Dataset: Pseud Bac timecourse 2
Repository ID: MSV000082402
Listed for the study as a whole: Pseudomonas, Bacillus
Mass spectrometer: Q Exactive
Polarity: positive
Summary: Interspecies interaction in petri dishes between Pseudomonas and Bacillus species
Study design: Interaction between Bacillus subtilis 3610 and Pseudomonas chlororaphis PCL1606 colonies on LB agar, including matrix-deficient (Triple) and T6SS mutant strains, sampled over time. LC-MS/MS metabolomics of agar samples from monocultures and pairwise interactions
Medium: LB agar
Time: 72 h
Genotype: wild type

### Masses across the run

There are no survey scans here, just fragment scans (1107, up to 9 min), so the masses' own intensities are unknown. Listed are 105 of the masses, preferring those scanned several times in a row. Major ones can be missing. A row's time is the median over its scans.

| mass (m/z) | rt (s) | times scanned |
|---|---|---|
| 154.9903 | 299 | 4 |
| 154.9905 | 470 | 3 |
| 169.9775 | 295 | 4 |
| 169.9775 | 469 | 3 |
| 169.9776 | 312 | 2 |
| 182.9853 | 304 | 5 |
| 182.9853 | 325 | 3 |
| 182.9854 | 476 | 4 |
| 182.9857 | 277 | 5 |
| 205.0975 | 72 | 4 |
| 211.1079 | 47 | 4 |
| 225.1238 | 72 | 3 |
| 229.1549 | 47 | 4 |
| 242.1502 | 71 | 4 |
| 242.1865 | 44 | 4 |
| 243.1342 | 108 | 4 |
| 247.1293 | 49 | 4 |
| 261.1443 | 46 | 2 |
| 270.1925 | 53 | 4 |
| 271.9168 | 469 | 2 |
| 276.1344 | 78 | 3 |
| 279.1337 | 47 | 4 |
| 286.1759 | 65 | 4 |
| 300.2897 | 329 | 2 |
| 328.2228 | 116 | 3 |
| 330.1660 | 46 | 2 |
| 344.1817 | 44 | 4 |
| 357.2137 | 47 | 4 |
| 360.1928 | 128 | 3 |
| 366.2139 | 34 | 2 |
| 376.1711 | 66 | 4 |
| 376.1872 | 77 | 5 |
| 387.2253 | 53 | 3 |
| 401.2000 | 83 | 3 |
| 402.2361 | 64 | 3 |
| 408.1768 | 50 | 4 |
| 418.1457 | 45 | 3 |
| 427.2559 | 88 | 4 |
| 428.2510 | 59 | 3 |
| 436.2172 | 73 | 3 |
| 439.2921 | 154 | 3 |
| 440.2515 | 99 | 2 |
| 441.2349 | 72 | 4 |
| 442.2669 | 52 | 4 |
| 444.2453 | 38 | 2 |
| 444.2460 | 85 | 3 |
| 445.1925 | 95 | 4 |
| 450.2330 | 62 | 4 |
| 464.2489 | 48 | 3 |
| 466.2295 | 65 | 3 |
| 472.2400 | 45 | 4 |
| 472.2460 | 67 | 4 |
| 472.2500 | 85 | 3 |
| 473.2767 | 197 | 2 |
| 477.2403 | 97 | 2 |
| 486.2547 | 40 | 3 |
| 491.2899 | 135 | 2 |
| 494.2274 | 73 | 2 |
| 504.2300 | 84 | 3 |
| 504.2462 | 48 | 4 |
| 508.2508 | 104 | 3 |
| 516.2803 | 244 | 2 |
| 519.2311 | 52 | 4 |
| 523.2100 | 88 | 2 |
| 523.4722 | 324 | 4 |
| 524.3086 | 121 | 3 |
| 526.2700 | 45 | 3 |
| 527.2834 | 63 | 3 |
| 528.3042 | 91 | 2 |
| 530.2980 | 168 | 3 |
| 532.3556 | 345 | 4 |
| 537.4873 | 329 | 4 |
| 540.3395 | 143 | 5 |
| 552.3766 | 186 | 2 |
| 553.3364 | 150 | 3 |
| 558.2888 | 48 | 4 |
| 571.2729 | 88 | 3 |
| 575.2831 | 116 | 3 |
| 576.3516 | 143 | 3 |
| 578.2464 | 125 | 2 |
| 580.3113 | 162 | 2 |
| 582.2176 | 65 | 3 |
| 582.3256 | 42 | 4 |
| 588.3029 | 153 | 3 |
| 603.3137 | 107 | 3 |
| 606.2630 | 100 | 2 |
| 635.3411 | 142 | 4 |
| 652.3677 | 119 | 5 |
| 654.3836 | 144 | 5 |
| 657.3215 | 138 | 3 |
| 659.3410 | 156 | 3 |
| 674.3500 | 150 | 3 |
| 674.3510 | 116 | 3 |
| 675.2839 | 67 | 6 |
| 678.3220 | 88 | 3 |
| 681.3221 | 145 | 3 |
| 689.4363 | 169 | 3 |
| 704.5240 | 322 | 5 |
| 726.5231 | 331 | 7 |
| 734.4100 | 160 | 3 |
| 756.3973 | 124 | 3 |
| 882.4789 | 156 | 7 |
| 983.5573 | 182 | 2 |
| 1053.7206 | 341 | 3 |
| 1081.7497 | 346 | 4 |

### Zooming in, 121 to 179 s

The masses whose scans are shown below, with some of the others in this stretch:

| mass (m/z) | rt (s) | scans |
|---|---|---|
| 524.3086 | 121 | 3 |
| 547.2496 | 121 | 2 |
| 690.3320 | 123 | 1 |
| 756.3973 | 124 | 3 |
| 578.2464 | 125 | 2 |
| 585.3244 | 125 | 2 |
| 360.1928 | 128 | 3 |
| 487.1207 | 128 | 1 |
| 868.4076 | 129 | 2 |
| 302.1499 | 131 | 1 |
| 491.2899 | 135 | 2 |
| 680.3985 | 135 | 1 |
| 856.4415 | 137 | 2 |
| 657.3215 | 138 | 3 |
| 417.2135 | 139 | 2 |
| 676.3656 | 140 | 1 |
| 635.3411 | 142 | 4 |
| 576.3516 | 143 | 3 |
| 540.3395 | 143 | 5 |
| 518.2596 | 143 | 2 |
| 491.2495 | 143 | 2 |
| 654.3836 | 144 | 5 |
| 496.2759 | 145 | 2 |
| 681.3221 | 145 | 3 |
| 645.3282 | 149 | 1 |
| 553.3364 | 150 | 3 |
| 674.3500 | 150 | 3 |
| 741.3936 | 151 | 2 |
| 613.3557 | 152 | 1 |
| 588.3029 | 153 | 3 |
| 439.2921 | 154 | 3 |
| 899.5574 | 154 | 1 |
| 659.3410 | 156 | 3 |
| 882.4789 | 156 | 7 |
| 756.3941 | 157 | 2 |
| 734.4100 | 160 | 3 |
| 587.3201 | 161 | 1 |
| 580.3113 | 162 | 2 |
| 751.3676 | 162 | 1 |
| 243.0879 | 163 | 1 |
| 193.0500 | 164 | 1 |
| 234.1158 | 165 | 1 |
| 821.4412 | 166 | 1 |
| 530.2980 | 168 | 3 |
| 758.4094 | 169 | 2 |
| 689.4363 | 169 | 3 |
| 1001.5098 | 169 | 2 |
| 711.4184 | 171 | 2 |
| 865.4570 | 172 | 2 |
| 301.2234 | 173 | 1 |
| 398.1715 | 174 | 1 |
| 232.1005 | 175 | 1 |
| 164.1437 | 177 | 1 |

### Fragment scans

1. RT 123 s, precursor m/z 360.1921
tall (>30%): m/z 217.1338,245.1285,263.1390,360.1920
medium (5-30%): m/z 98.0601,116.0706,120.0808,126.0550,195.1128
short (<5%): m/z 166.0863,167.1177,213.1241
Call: [M+H]+ of C19H25N3O4; a weak lead is Pro-Pro-Phe, O=C(O)C(Cc1ccccc1)NC(=O)C1CCCN1C(=O)C1CCCN1 or something close to it. Likely class: Polypeptides.
Peak formulas, by exact mass: 360.1920 = precursor; 263.1390 = C14H19N2O3+ (loss of C5H7NO); 245.1285 = C14H17N2O2+; 217.1338 = C13H17N2O+; 195.1128 = C10H15N2O2+; 126.0550 = C6H8NO2+; 120.0808 = C8H10N+; 116.0706 = C5H10NO2+; 98.0601 = C5H8NO+
Candidates for C19H25N3O4 [M+H]+, with the chance of each: Pro-Pro-Phe, O=C(O)C(Cc1ccccc1)NC(=O)C1CCCN1C(=O)C1CCCN1: 34%; Pro-Phe-Pro, O=C(NC(Cc1ccccc1)C(=O)N1CCCC1C(=O)O)C1CCCN1: 9%; not listed: 57%

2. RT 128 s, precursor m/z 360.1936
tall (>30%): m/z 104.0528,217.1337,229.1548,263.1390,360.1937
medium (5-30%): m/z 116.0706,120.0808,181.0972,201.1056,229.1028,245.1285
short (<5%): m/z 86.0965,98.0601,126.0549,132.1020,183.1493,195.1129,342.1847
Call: [M+H]+ of C16H29N3O4S; a weak lead is Met-Pro-Ile, CCC(C)C(NC(=O)C1CCCN1C(=O)C(N)CCSC)C(=O)O or something close to it.
Peak formulas, by exact mass: 360.1937 = precursor; 263.1390 = C14H19N2O3+; 245.1285 = C14H17N2O2+; 229.1548 = C11H21N2O3+; 217.1337 = C13H17N2O+; 201.1056 = C9H17N2OS+; 181.0972 = C9H13N2O2+; 120.0808 = C8H10N+; 116.0706 = C5H10NO2+; 104.0528 = C4H10NS+
Candidates for C16H29N3O4S [M+H]+, with the chance of each: Met-Pro-Ile, CCC(C)C(NC(=O)C1CCCN1C(=O)C(N)CCSC)C(=O)O: 14%; Met-Pro-Leu, CSCCC(N)C(=O)N1CCCC1C(=O)NC(CC(C)C)C(=O)O: 14%; not listed: 72%

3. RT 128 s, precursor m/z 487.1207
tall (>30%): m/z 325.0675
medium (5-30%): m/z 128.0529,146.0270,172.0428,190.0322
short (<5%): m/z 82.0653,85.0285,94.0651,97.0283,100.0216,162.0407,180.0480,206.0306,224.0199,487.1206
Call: Likely formula C20H26N2O8S2 ([M+H]+, ion C20H27N2O8S2+). Likely class: Carboxylic acids and derivatives.
Peak formulas, by exact mass: 487.1206 = precursor; 325.0675 = C14H17N2O3S2+; 190.0322 = C10H8NOS+; 172.0428 = C7H10NO2S+; 146.0270 = C5H8NO2S+; 128.0529 = C6H10NS+
Candidates for C20H26N2O8S2 [M+H]+, with the chance of each: CC1(C(=O)O)CSC(C2CSC(c3ccccc3OC3OC(CO)C(O)C(O)C3O)=N2)N1 (in silico): 8%; CN1C(C(=O)O)CSC1C1CSC(c2ccccc2OC2OC(CO)C(O)C(O)C2O)=N1 (in silico): 5%; CC1(C(=O)OC2OC(CO)C(O)C(O)C2O)CSC(C2CSC(c3ccccc3O)=N2)N1 (in silico): 3%; not listed: 84%

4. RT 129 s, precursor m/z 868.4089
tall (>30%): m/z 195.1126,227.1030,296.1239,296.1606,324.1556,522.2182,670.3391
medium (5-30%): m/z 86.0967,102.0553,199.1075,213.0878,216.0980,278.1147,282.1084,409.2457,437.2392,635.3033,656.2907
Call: Likely formula C37H57N9O15 ([M+H]+, ion C37H58N9O15+).
Peak formulas, by exact mass: 296.1239 = C13H18N3O5+; 282.1084 = C12H16N3O5+; 216.0980 = C8H14N3O4+; 199.1075 = C9H15N2O3+; 195.1126 = C10H15N2O2+; 102.0553 = C4H8NO2+; 86.0967 = C5H12N+

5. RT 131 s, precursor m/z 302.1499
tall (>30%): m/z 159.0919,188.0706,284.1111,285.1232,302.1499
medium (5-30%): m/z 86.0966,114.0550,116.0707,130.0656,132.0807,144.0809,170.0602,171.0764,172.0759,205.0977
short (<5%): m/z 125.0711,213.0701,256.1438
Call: [M+H]+ of C16H19N3O3; a weak lead is trp-pro, NC(Cc1c[nH]c2ccccc12)C(=O)N1CCCC1C(=O)O or something close to it. Likely class: Carboxylic acids and derivatives.
Peak formulas, by exact mass: 302.1499 = precursor; 285.1232 = C16H17N2O3+ (loss of NH3); 205.0977 = C11H13N2O2+ (loss of C5H7NO); 188.0706 = C11H10NO2+; 172.0759 = C11H10NO+; 171.0764 = C7H11N2O3+; 170.0602 = C11H8NO+; 159.0919 = C10H11N2+; 144.0809 = C10H10N+; 132.0807 = C9H10N+; 130.0656 = C9H8N+; 125.0711 = C6H9N2O+; 116.0707 = C5H10NO2+; 114.0550 = C5H8NO2+; 86.0966 = C5H12N+

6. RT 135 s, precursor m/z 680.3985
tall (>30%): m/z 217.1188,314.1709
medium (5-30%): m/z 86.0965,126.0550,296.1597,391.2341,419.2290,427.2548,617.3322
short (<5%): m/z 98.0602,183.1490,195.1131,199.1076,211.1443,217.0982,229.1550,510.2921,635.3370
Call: Low-mass fragments fit 126.0550 C6H8NO2+, 86.0965 C5H12N+.

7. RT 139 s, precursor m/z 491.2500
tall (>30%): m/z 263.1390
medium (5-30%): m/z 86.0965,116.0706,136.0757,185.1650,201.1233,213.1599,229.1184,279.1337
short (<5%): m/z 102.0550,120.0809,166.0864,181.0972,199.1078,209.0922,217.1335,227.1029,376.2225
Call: Likely formula C24H34N4O7 ([M+H]+, ion C24H35N4O7+). Likely class: Polypeptides. A better scan would help confirm this.
Peak formulas, by exact mass: 279.1337 = C14H19N2O4+; 263.1390 = C14H19N2O3+; 229.1184 = C10H17N2O4+; 213.1599 = C11H21N2O2+; 201.1233 = C9H17N2O3+; 185.1650 = C10H21N2O+; 166.0864 = C9H12NO2+; 136.0757 = C8H10NO+; 120.0809 = C8H10N+; 116.0706 = C5H10NO2+; 86.0965 = C5H12N+
Candidates for C24H34N4O7 [M+H]+, with the chance of each: CC(C)C(NC(=O)C(CCC(=O)O)NC(=O)C1CCCN1C(=O)C(N)Cc1ccccc1)C(=O)O (in silico): 18%; not listed: 82%

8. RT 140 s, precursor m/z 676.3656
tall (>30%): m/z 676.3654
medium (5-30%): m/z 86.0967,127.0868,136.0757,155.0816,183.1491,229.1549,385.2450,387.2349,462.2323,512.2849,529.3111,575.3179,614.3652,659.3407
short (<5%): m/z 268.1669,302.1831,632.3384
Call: Likely formula C30H51N7O9 ([M+Na]+, ion C30H51N7NaO9+). Likely class: Polypeptides.
Peak formulas, by exact mass: 676.3654 = precursor; 659.3407 = C30H48N6NaO9+ (loss of NH3); 614.3652 = C29H49N7NaO6+ (loss of CH2O3); 229.1549 = C11H21N2O3+; 183.1491 = C10H19N2O+; 155.0816 = C7H11N2O2+; 136.0757 = C8H10NO+; 127.0868 = C6H11N2O+; 86.0967 = C5H12N+
Candidates for C30H51N7O9 [M+Na]+, with the chance of each: CCC(C)C(NC(=O)C(N)CC(N)=O)C(=O)N1CCCC1C(=O)N1CCCC1C(=O)NC(CC(C)C)C(=O)NC(C(=O)O)C(C)O: 52%; CC(C)CC(NC(=O)C1CCCN1C(=O)C1CCCN1C(=O)C(CC(C)C)NC(=O)C(N)CC(N)=O)C(=O)NC(C(=O)O)C(C)O: 7%; not listed: 41%

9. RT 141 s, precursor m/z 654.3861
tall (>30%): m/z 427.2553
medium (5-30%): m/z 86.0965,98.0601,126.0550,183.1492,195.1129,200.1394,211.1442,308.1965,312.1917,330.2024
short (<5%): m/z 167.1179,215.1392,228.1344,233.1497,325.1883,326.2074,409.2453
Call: Elutes with scan 8, and the two masses fit one molecule, C30H51N7O9, as [M+Na]+ there and [M+H]+ here. [M+H]+ of C30H51N7O9; a weak lead is CCC(C)C(NC(=O)C(N)CC(N)=O)C(=O)N1CCCC1C(=O)N1CCCC1C(=O)NC(CC(C)C)C(=O)NC(C(=O)O)C(C)O or something close to it. Likely class: Polypeptides.
Peak formulas, by exact mass: 427.2553 = C20H35N4O6+; 325.1883 = C15H25N4O4+; 312.1917 = C15H26N3O4+; 308.1965 = C16H26N3O3+; 228.1344 = C10H18N3O3+; 211.1442 = C11H19N2O2+; 200.1394 = C9H18N3O2+; 195.1129 = C10H15N2O2+; 183.1492 = C10H19N2O+; 126.0550 = C6H8NO2+; 98.0601 = C5H8NO+; 86.0965 = C5H12N+

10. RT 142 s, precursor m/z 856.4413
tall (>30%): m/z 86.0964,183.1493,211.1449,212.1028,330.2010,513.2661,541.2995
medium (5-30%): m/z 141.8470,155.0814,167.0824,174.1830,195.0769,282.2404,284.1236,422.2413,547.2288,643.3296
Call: Ion formula probably C37H62N9O14+.
Peak formulas, by exact mass: 284.1236 = C12H18N3O5+; 282.2404 = C13H28N7+; 212.1028 = C9H14N3O3+; 211.1449 = C11H19N2O2+; 195.0769 = C9H11N2O3+; 183.1493 = C10H19N2O+; 167.0824 = C8H11N2O2+; 155.0814 = C7H11N2O2+; 86.0964 = C5H12N+

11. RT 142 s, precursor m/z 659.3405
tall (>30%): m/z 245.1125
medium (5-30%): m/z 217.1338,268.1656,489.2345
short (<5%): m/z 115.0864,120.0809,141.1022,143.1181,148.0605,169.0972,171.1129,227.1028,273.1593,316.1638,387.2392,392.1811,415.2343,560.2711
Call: Likely CC(NC(=O)C(N)C(C)C)C(=O)N1CCCC1C(=O)NC(Cc1ccccc1)C(=O)N1CCCC1C(=O)NC(CCC(=O)O)C(=O)O or a close isomer (C32H46N6O9, [M+H]+). Likely class: Carboxylic acids and derivatives.
Peak formulas, by exact mass: 489.2345 = C24H33N4O7+; 268.1656 = C13H22N3O3+; 245.1125 = C10H17N2O5+; 217.1338 = C13H17N2O+; 120.0809 = C8H10N+

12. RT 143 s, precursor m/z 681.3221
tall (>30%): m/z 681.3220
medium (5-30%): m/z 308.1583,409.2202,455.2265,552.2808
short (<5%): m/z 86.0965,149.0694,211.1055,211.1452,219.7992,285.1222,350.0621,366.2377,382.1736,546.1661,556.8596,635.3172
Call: [M+Na]+ of C32H46N6O9; a weak lead is CC(NC(=O)C(N)C(C)C)C(=O)N1CCCC1C(=O)NC(Cc1ccccc1)C(=O)N1CCCC1C(=O)NC(CCC(=O)O)C(=O)O or something close to it.
Peak formulas, by exact mass: 681.3220 = precursor; 635.3172 = C31H44N6NaO7+ (loss of CH2O2); 308.1583 = C13H23N3NaO4+; 211.1055 = C8H16N2NaO3+; 86.0965 = C5H12N+
Candidates for C32H46N6O9 [M+Na]+, with the chance of each: CC(NC(=O)C(N)C(C)C)C(=O)N1CCCC1C(=O)NC(Cc1ccccc1)C(=O)N1CCCC1C(=O)NC(CCC(=O)O)C(=O)O: 35%; not listed: 65%

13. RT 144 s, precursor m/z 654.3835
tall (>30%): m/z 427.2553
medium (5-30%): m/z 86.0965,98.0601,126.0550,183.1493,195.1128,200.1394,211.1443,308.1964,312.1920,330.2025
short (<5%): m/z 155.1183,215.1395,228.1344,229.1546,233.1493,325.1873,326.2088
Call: Appears at about the same time as scan 8, and the two masses fit one molecule, C30H51N7O9, as [M+Na]+ there and [M+H]+ here. [M+H]+ of C30H51N7O9; a weak lead is CCC(C)C(NC(=O)C(N)CC(N)=O)C(=O)N1CCCC1C(=O)N1CCCC1C(=O)NC(CC(C)C)C(=O)NC(C(=O)O)C(C)O or something close to it. Likely class: Polypeptides.
Peak formulas, by exact mass: 427.2553 = C20H35N4O6+; 308.1964 = C16H26N3O3+; 228.1344 = C10H18N3O3+; 211.1443 = C11H19N2O2+; 200.1394 = C9H18N3O2+; 195.1128 = C10H15N2O2+; 183.1493 = C10H19N2O+; 126.0550 = C6H8NO2+; 98.0601 = C5H8NO+; 86.0965 = C5H12N+

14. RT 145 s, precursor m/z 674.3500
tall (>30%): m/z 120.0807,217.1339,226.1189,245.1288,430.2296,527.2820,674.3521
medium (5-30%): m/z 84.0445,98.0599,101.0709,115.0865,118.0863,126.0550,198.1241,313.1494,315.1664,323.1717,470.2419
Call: Likely CC(C)C(NC(=O)C(CO)NC(=O)C(CCC(N)=O)NC(=O)C1CCCN1C(=O)C1CCCN1C(=O)C(N)Cc1ccccc1)C(=O)O or a close isomer (C32H47N7O9, [M+H]+). Likely class: Polypeptides.
Peak formulas, by exact mass: 674.3521 = precursor; 527.2820 = C23H39N6O8+; 430.2296 = C18H32N5O7+; 245.1288 = C14H17N2O2+; 226.1189 = C10H16N3O3+; 217.1339 = C13H17N2O+; 198.1241 = C9H16N3O2+; 126.0550 = C6H8NO2+; 120.0807 = C8H10N+; 118.0863 = C5H12NO2+; 115.0865 = C5H11N2O+; 101.0709 = C4H9N2O+; 98.0599 = C5H8NO+; 84.0445 = C4H6NO+

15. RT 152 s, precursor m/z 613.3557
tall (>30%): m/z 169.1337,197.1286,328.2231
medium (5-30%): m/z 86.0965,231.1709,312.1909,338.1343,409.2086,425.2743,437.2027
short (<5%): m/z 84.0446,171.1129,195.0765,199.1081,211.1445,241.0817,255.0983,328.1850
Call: Tentative formulas, best first: C28H49N6O9+, score 0.15. Low-mass fragments fit 169.1337 C9H17N2O+, 86.0965 C5H12N+. Often a marker: 86.0965 (leucine or isoleucine immonium); isomers are possible.

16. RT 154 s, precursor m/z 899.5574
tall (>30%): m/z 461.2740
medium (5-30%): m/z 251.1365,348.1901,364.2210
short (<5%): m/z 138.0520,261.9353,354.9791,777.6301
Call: The ion is C44H76N8NaO10+. This ion alone may not settle the call.

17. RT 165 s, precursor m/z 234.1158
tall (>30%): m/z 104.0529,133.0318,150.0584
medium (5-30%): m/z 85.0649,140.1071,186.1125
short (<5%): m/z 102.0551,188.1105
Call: Likely formula C10H19NO3S ([M+H]+, ion C10H20NO3S+). Likely class: Carboxylic acids and derivatives.
Peak formulas, by exact mass: 186.1125 = C9H16NO3+ (loss of CH4S); 150.0584 = C5H12NO2S+ (loss of C5H8O); 140.1071 = C8H14NO+ (loss of C2H6O2S); 133.0318 = C5H9O2S+; 104.0529 = C4H10NS+; 85.0649 = C5H9O+

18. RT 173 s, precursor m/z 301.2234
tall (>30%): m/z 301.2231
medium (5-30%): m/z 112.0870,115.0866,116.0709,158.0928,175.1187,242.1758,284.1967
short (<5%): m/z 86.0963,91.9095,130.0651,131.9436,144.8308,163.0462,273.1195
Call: Likely formula C14H28N4O3 ([M+H]+, ion C14H29N4O3+). Likely class: Carboxylic acids and derivatives.
Peak formulas, by exact mass: 301.2231 = precursor; 284.1967 = C14H26N3O3+ (loss of NH3); 242.1758 = C13H24NO3+ (loss of CH5N3); 175.1187 = C6H15N4O2+; 158.0928 = C6H12N3O2+; 130.0651 = C9H8N+; 116.0709 = C5H10NO2+; 115.0866 = C5H11N2O+; 112.0870 = C5H10N3+; 86.0963 = C5H12N+

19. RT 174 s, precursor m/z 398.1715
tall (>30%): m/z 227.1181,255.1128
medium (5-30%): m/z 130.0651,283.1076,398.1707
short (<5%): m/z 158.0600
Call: Likely formula C21H23N3O5 ([M+H]+, ion C21H24N3O5+). Likely class: Carboxylic acids and derivatives.
Peak formulas, by exact mass: 398.1707 = precursor; 283.1076 = C16H15N2O3+; 255.1128 = C15H15N2O2+; 227.1181 = C14H15N2O+; 130.0651 = C9H8N+

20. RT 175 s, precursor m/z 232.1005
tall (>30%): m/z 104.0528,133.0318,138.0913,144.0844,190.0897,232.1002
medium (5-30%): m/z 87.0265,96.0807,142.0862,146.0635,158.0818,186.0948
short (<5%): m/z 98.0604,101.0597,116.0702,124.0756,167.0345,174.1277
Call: Ion formula probably C10H18NO3S+. Likely class: Carboxylic acids and derivatives.
Peak formulas, by exact mass: 232.1002 = precursor; 190.0897 = C8H16NO2S+ (loss of C2H2O); 186.0948 = C9H16NOS+ (loss of CH2O2); 158.0818 = C7H12NO3+ (loss of C3H6S); 146.0635 = C6H12NOS+ (loss of C4H6O2); 144.0844 = C7H14NS+ (loss of C3H4O3); 142.0862 = C7H12NO2+ (loss of C3H6OS); 138.0913 = C8H12NO+ (loss of C2H6O2S); 133.0318 = C5H9O2S+ (loss of C5H9NO); 116.0702 = C5H10NO2+; 104.0528 = C4H10NS+; 98.0604 = C5H8NO+; 96.0807 = C6H10N+; 87.0265 = C4H7S+
Candidates for C10H17NO3S [M+H]+, with the chance of each: CSCCC(NC(C)=CC(C)=O)C(=O)O (in silico): 19%; not listed: 81%

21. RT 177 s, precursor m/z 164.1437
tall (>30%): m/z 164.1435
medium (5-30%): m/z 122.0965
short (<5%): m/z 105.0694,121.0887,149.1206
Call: Likely formula C11H17N ([M+H]+, ion C11H18N+).
Peak formulas, by exact mass: 164.1435 = precursor; 122.0965 = C8H12N+ (loss of C3H6); 121.0887 = C8H11N+•; 105.0694 = C8H9+ (loss of C3H9N)

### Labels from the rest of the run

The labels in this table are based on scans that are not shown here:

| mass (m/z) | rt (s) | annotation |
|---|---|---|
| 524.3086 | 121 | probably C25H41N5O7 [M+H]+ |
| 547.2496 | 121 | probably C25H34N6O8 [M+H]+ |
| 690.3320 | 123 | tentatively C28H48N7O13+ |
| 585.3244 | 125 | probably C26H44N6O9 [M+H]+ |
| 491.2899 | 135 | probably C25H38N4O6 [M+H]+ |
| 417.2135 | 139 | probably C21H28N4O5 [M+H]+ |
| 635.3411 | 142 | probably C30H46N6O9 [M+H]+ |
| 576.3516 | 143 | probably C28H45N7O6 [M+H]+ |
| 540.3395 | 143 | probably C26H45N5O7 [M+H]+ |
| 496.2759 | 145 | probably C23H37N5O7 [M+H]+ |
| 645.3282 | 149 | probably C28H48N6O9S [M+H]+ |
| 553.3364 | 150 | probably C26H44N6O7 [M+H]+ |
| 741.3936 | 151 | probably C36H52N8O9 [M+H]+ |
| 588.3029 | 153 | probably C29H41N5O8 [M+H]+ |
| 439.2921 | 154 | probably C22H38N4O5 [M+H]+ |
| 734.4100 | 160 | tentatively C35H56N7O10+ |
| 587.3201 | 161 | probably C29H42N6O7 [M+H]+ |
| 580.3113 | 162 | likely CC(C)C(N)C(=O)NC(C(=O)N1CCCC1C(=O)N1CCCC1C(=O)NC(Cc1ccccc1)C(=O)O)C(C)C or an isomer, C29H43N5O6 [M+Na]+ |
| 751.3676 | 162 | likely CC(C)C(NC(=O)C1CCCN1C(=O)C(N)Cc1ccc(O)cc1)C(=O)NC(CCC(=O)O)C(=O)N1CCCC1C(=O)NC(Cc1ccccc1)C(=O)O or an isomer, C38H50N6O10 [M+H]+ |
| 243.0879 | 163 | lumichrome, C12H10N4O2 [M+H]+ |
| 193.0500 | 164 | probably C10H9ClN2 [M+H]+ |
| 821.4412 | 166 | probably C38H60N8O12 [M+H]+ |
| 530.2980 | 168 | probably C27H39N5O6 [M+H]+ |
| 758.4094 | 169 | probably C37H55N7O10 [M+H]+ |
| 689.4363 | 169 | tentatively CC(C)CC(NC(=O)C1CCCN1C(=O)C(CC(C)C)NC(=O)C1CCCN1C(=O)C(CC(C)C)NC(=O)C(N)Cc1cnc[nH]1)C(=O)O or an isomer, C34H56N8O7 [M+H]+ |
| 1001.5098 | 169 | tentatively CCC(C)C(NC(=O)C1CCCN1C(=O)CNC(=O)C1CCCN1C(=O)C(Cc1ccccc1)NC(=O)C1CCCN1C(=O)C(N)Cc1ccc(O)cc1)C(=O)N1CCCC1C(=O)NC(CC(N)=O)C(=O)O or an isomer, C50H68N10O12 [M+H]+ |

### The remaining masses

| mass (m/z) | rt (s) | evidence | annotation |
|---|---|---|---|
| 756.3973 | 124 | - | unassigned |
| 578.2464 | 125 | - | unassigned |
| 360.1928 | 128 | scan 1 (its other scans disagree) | tentatively Pro-Pro-Phe or an isomer, C19H25N3O4 [M+H]+ |
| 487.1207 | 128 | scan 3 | probably C20H26N2O8S2 [M+H]+ |
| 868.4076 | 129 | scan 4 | probably C37H57N9O15 [M+H]+ |
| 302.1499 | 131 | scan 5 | tentatively trp-pro or an isomer, C16H19N3O3 [M+H]+ |
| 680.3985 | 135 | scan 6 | unassigned |
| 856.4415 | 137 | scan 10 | tentatively C37H62N9O14+ |
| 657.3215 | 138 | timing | probably [M+Na]+ of the molecule that gives 635.3411 (C30H46N6O9) |
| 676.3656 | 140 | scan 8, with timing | probably [M+Na]+ of the molecule that gives 654.3836 (C30H51N7O9) |
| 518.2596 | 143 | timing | probably [M+Na]+ of the molecule that gives 496.2759 (C23H37N5O7) |
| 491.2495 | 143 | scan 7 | probably C24H34N4O7 [M+H]+ |
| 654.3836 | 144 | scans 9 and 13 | tentatively CCC(C)C(NC(=O)C(N)CC(N)=O)C(=O)N1CCCC1C(=O)N1CCCC1C(=O)NC(CC(C)C)C(=O)NC(C(=O)O)C(C)O or an isomer, C30H51N7O9 [M+H]+ |
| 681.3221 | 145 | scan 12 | tentatively CC(NC(=O)C(N)C(C)C)C(=O)N1CCCC1C(=O)NC(Cc1ccccc1)C(=O)N1CCCC1C(=O)NC(CCC(=O)O)C(=O)O or an isomer, C32H46N6O9 [M+Na]+ |
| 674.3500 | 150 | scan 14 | likely CC(C)C(NC(=O)C(CO)NC(=O)C(CCC(N)=O)NC(=O)C1CCCN1C(=O)C1CCCN1C(=O)C(N)Cc1ccccc1)C(=O)O or an isomer, C32H47N7O9 [M+H]+ |
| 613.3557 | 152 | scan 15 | unassigned |
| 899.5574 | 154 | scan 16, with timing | probably [2M+Na]+ of the molecule that gives 439.2921 (C22H38N4O5) |
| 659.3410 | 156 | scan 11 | likely CC(NC(=O)C(N)C(C)C)C(=O)N1CCCC1C(=O)NC(Cc1ccccc1)C(=O)N1CCCC1C(=O)NC(CCC(=O)O)C(=O)O or an isomer, C32H46N6O9 [M+H]+ |
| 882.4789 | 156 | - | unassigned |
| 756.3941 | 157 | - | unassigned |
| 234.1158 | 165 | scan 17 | probably C10H19NO3S [M+H]+ |
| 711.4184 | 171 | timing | probably [M+Na]+ of the molecule that gives 689.4363 (C34H56N8O7) |
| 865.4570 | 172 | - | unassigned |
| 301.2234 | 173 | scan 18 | probably C14H28N4O3 [M+H]+ |
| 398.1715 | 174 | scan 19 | probably C21H23N3O5 [M+H]+ |
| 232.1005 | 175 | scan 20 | tentatively C10H18NO3S+ |
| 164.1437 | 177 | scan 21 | probably C11H17N [M+H]+ |

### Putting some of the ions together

- At 142 s, 2 masses probably come from one molecule, C30H46N6O9: 635.3411 [M+H]+ and 657.3215 [M+Na]+.
- At 144 s, 2 masses probably come from one molecule, tentatively CCC(C)C(NC(=O)C(N)CC(N)=O)C(=O)N1CCCC1C(=O)N1CCCC1C(=O)NC(CC(C)C)C(=O)NC(C(=O)O)C(C)O or an isomer (C30H51N7O9): 654.3836 [M+H]+ and 676.3656 [M+Na]+.
- At 145 s, 2 masses probably come from one molecule, C23H37N5O7: 496.2759 [M+H]+ and 518.2596 [M+Na]+.
- At 154 s, 2 masses probably come from one molecule, C22H38N4O5: 439.2921 [M+H]+ and 899.5574 [2M+Na]+.
- At 169 s, 2 masses probably come from one molecule, tentatively CC(C)CC(NC(=O)C1CCCN1C(=O)C(CC(C)C)NC(=O)C1CCCN1C(=O)C(CC(C)C)NC(=O)C(N)Cc1cnc[nH]1)C(=O)O or an isomer (C34H56N8O7): 689.4363 [M+H]+ and 711.4184 [M+Na]+.